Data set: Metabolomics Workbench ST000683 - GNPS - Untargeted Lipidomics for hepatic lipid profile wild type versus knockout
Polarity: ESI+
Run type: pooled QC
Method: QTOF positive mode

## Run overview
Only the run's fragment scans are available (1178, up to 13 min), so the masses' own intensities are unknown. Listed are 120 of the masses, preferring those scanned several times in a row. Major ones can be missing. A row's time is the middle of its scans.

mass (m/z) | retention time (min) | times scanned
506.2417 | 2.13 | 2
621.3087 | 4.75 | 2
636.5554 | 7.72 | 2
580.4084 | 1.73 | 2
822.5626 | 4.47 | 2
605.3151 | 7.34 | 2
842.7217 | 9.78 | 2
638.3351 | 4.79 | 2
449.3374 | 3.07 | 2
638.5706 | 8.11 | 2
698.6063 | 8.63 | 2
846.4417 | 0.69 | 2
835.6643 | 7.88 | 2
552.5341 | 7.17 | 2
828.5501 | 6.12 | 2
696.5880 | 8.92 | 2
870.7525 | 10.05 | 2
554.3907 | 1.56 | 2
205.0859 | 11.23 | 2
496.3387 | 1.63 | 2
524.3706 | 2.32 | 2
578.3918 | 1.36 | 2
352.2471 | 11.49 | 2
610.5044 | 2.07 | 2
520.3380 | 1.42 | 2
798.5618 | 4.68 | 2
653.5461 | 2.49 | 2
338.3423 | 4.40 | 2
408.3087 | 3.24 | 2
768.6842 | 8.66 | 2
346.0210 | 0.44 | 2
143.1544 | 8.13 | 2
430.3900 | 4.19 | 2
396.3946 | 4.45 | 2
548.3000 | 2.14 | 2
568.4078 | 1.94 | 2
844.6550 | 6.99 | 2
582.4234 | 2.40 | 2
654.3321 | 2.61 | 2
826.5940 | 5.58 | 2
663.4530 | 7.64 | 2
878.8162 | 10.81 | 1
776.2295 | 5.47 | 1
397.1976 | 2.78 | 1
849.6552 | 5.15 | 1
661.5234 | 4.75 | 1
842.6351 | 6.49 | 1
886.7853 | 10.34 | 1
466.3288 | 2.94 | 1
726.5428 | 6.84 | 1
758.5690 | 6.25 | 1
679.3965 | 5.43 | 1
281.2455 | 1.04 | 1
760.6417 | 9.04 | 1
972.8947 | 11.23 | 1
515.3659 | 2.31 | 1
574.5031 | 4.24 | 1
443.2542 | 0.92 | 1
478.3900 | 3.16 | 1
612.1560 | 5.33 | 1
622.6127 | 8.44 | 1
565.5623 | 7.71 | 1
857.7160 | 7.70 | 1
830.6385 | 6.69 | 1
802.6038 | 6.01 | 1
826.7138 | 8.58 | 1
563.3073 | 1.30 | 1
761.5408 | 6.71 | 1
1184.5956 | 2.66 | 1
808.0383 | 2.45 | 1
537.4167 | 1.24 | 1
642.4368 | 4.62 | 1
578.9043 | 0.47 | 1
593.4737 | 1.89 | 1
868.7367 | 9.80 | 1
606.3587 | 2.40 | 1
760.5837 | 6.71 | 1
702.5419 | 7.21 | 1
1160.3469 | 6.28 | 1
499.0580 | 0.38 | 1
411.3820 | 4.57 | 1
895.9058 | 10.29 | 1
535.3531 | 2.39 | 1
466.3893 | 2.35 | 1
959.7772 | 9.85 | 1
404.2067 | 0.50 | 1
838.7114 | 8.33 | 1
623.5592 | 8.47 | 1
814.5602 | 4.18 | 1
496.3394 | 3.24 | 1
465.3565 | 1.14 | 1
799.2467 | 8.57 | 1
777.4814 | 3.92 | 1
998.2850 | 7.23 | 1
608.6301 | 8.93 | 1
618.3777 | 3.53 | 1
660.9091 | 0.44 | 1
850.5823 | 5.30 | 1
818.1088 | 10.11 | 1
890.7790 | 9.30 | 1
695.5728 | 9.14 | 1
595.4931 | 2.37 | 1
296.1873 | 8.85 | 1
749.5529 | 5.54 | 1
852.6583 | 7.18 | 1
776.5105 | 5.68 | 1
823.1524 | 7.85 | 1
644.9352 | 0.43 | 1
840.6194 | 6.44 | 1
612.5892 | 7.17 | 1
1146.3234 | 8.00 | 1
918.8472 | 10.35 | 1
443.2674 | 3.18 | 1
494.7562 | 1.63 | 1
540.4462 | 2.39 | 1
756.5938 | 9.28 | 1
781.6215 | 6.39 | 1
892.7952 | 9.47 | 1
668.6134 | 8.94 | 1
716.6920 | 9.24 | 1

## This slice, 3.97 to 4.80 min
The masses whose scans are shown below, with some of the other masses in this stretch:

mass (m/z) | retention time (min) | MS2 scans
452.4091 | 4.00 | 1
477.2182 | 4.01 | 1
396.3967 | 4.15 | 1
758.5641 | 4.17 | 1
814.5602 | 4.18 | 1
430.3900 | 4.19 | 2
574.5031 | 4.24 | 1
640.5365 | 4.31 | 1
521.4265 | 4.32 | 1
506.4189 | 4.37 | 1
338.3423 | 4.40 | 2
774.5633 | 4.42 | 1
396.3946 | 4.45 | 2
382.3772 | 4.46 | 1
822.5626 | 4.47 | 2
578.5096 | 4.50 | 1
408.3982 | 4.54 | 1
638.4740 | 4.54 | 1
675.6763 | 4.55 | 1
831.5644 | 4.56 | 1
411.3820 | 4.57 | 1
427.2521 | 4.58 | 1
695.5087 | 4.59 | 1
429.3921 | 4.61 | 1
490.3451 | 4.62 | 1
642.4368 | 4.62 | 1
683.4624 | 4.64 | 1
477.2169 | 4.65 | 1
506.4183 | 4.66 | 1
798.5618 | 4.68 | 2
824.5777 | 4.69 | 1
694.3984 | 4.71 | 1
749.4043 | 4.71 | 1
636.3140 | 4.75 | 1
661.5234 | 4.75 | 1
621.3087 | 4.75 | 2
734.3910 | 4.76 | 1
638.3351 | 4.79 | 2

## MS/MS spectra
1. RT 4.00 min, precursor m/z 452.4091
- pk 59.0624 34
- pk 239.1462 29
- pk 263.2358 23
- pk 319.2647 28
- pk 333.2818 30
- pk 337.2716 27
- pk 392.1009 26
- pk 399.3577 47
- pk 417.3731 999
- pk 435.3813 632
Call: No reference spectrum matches. Ranked ion formulas (unconfirmed): C28H54NO3+ 0.95. If C28H54NO3+: assigned ions: 435.3813 C28H51O3+, 417.3731 C28H49O2+. Mass differences fit H2O + NH3 to 417.3731.

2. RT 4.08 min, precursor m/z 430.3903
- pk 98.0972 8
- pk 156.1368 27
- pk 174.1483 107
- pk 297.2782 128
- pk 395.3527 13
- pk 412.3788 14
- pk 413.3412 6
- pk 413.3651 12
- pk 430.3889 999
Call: C25H52NO4+; most likely C25H51NO4 as [M+H]+. No structure assigned.
Ranked candidates for C25H51NO4 [M+H]+:
CCCCCCCCCCCCCCCC(=O)OC(C)CN(CC(C)O)CC(C)O (in silico) (0.17)
not listed (0.83)
Peaks:
430.3889 C25H52NO4+ (precursor)
412.3788 C25H50NO3+ loss of H2O
395.3527 C25H47O3+ loss of H2O + NH3
297.2782 C19H37O2+
174.1483 C9H20NO2+
98.0972 C6H12N+

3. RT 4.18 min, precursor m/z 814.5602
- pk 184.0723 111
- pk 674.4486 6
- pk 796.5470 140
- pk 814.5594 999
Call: C44H81NO10P+; most likely C44H80NO10P as [M+H]+. No structure assigned. Likely class: Glycerophospholipids.
Peaks:
814.5594 C44H81NO10P+ (precursor)
796.5470 C44H79NO9P+ loss of H2O
184.0723 C5H15NO4P+

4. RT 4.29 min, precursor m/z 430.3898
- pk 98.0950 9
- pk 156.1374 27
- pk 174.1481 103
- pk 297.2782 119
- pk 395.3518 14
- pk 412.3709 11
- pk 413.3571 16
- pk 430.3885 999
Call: C25H52NO4+; most likely C25H51NO4 as [M+H]+. No structure assigned. Likely class: Fatty Acyls.
Ranked candidates for C25H51NO4 [M+H]+:
CCCCCCCCCCCCCCCC(=O)OC(C)CN(CC(C)O)CC(C)O (in silico) (0.17)
not listed (0.83)
Peaks:
430.3885 C25H52NO4+ (precursor)
395.3518 C25H47O3+ loss of H2O + NH3
297.2782 C19H37O2+
174.1481 C9H20NO2+
156.1374 C9H18NO+

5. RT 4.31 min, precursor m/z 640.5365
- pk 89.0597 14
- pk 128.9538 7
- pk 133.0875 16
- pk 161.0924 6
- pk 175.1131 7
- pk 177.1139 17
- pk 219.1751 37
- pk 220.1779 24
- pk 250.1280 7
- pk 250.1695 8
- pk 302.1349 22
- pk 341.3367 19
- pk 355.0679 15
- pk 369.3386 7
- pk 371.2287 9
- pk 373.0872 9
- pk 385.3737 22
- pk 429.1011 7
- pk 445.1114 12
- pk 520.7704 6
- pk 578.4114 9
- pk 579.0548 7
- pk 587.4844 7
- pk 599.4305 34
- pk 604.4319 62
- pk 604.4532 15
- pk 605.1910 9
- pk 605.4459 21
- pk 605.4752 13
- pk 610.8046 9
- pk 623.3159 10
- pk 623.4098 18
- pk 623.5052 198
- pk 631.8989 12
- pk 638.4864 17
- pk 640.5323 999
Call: Best ion formula, uncertain: C34H74NO9+. The call may need more than this one scan.

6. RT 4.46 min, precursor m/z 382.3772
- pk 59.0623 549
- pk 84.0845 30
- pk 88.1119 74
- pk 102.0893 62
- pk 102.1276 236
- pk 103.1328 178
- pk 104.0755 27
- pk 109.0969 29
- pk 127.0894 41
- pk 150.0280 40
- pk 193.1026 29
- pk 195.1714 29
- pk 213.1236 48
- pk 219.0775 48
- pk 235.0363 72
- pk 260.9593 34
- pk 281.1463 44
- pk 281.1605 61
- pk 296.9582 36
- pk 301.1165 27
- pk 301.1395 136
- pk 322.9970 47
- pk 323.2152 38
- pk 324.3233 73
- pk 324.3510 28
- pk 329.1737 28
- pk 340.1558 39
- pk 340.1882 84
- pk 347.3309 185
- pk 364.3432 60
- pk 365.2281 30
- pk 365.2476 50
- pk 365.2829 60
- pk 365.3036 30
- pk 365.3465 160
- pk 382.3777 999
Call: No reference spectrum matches. No formula scored well. By mass alone: 102.1276 C6H16N+, 88.1119 C5H14N+.

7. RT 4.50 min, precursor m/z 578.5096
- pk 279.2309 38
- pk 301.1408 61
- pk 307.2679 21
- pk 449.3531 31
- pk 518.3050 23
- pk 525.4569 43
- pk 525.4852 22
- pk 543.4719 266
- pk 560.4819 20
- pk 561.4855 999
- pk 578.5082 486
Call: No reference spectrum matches. Ranked ion formulas (unconfirmed): C31H68N3O6+ 0.16. Mass differences fit NH3 to 561.4855, H2O + NH3 to 543.4719.

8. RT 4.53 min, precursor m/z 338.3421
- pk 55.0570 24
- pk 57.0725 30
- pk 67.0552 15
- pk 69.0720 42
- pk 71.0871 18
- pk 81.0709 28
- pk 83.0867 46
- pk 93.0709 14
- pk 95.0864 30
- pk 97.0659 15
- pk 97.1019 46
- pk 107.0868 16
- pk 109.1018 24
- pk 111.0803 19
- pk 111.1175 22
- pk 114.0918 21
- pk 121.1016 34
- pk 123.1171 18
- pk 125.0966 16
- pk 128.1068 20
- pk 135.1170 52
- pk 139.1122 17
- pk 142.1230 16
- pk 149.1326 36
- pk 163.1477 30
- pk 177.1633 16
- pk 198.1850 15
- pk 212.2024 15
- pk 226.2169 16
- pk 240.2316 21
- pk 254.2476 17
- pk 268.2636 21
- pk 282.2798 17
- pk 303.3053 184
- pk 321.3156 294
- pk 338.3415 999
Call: Ion formula C22H44NO+; adduct and structure open.
Peaks:
338.3415 C22H44NO+ (precursor)
321.3156 C22H41O+ loss of NH3
303.3053 C22H39+ loss of H2O + NH3
282.2798 C18H36NO+ loss of C4H8
268.2636 C17H34NO+ loss of C5H10
254.2476 C16H32NO+ loss of C6H12
240.2316 C15H30NO+ loss of C7H14
226.2169 C14H28NO+
198.1850 C12H24NO+
177.1633 C13H21+
163.1477 C12H19+
149.1326 C11H17+
142.1230 C8H16NO+
139.1122 C9H15O+
135.1170 C10H15+
128.1068 C7H14NO+
125.0966 C8H13O+
123.1171 C9H15+
121.1016 C9H13+
114.0918 C6H12NO+
111.1175 C8H15+
111.0803 C7H11O+
109.1018 C8H13+
97.1019 C7H13+
95.0864 C7H11+
93.0709 C7H9+
81.0709 C6H9+

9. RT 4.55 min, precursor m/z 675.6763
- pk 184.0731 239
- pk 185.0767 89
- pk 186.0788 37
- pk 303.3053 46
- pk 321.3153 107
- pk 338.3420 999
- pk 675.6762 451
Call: Ion formula C44H87N2O2+; adduct and structure open.
Peaks:
675.6762 C44H87N2O2+ (precursor)
338.3420 C22H44NO+
321.3153 C22H41O+
303.3053 C22H39+

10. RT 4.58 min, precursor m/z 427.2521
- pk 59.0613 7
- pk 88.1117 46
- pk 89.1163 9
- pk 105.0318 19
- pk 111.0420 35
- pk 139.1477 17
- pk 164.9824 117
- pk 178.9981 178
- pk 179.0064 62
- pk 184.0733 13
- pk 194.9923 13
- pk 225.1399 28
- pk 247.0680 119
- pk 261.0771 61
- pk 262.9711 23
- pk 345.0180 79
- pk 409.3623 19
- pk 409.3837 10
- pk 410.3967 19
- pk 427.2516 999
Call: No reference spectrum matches. No formula scored well. By mass alone: 139.1477 C10H19+, 88.1117 C5H14N+.

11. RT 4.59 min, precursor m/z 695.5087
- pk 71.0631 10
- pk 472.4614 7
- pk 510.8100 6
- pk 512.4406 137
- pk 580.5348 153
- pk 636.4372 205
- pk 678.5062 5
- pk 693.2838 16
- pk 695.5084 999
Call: Lipid SM 32:2;O2 (C37H73N2O6P, [M+Na]+); chains and positions are not fixed.
Peaks:
695.5084 C37H73N2NaO6P+ (precursor)
636.4372 C34H64NNaO6P+ loss of C3H9N

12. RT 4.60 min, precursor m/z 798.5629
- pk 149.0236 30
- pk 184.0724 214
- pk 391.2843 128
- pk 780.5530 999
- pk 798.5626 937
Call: C44H81NO9P+; most likely C44H80NO9P as [M+H]+. No structure assigned. Likely class: Glycerophospholipids.
Peaks:
798.5626 C44H81NO9P+ (precursor)
780.5530 C44H79NO8P+ loss of H2O
391.2843 C24H39O4+
184.0724 C5H15NO4P+

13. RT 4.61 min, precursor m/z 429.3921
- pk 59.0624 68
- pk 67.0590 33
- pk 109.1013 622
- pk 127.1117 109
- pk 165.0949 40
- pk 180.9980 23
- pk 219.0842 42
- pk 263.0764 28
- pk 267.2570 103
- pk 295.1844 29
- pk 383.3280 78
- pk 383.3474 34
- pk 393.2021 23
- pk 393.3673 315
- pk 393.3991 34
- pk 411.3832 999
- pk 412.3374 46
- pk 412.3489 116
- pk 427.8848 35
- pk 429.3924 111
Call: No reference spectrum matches. No formula scored well. Mass differences fit H2O to 411.3832. By mass alone: 109.1013 C8H13+.

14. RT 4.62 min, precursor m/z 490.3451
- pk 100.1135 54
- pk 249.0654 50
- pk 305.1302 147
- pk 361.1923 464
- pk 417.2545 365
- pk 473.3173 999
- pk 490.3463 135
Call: Best ion formula, uncertain: C29H49NO3P+.
Peaks:
490.3463 C29H49NO3P+ (precursor)
473.3173 C29H46O3P+ loss of NH3
417.2545 C25H38O3P+ loss of C4H11N
361.1923 C21H30O3P+
305.1302 C17H22O3P+

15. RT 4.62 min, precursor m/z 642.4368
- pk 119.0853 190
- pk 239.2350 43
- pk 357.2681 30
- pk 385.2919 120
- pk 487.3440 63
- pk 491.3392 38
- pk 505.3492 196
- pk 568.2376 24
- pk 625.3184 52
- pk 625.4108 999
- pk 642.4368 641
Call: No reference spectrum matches. No formula scored well. Mass differences fit NH3 to 625.4108. By mass alone: 119.0853 C9H11+.

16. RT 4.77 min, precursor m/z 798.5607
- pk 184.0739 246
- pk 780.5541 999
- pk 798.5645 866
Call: C44H81NO9P+; most likely C44H80NO9P as [M+H]+. No structure assigned. Likely class: Glycerophospholipids.
Peaks:
798.5645 C44H81NO9P+ (precursor)
780.5541 C44H79NO8P+ loss of H2O
184.0739 C5H15NO4P+

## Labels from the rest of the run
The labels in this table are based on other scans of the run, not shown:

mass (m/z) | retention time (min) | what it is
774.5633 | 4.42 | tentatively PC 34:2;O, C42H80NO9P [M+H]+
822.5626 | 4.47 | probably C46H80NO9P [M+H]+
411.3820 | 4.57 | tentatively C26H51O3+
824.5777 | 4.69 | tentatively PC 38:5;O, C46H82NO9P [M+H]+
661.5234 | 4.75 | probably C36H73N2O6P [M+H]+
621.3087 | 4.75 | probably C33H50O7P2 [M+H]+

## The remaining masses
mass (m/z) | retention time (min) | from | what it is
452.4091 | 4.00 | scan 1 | not assigned
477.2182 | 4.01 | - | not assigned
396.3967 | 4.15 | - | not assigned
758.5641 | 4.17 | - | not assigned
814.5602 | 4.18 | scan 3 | probably C44H80NO10P [M+H]+
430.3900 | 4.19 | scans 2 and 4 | probably C25H51NO4 [M+H]+
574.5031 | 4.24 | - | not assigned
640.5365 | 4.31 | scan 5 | tentatively C34H74NO9+
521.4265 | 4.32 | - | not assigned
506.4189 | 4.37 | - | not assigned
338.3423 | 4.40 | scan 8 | C22H44NO+
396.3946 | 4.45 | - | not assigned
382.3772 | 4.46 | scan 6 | not assigned
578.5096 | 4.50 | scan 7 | not assigned
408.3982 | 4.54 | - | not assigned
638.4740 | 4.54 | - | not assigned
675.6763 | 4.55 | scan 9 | C44H87N2O2+
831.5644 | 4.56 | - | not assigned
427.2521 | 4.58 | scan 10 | not assigned
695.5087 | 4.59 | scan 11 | SM 32:2;O2, C37H73N2O6P [M+Na]+
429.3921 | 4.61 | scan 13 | not assigned
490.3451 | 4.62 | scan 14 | tentatively C29H49NO3P+
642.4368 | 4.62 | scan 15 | not assigned
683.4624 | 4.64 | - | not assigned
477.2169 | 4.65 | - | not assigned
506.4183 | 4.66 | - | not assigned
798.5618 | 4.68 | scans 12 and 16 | probably C44H80NO9P [M+H]+
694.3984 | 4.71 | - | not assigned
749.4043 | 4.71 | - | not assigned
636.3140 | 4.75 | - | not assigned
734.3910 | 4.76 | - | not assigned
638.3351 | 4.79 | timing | probably [M+NH4]+ of the molecule that gives 621.3087 (C33H50O7P2)

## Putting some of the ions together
- At 4.75 min, 2 masses probably come from one molecule, C33H50O7P2: 621.3087 [M+H]+ and 638.3351 [M+NH4]+.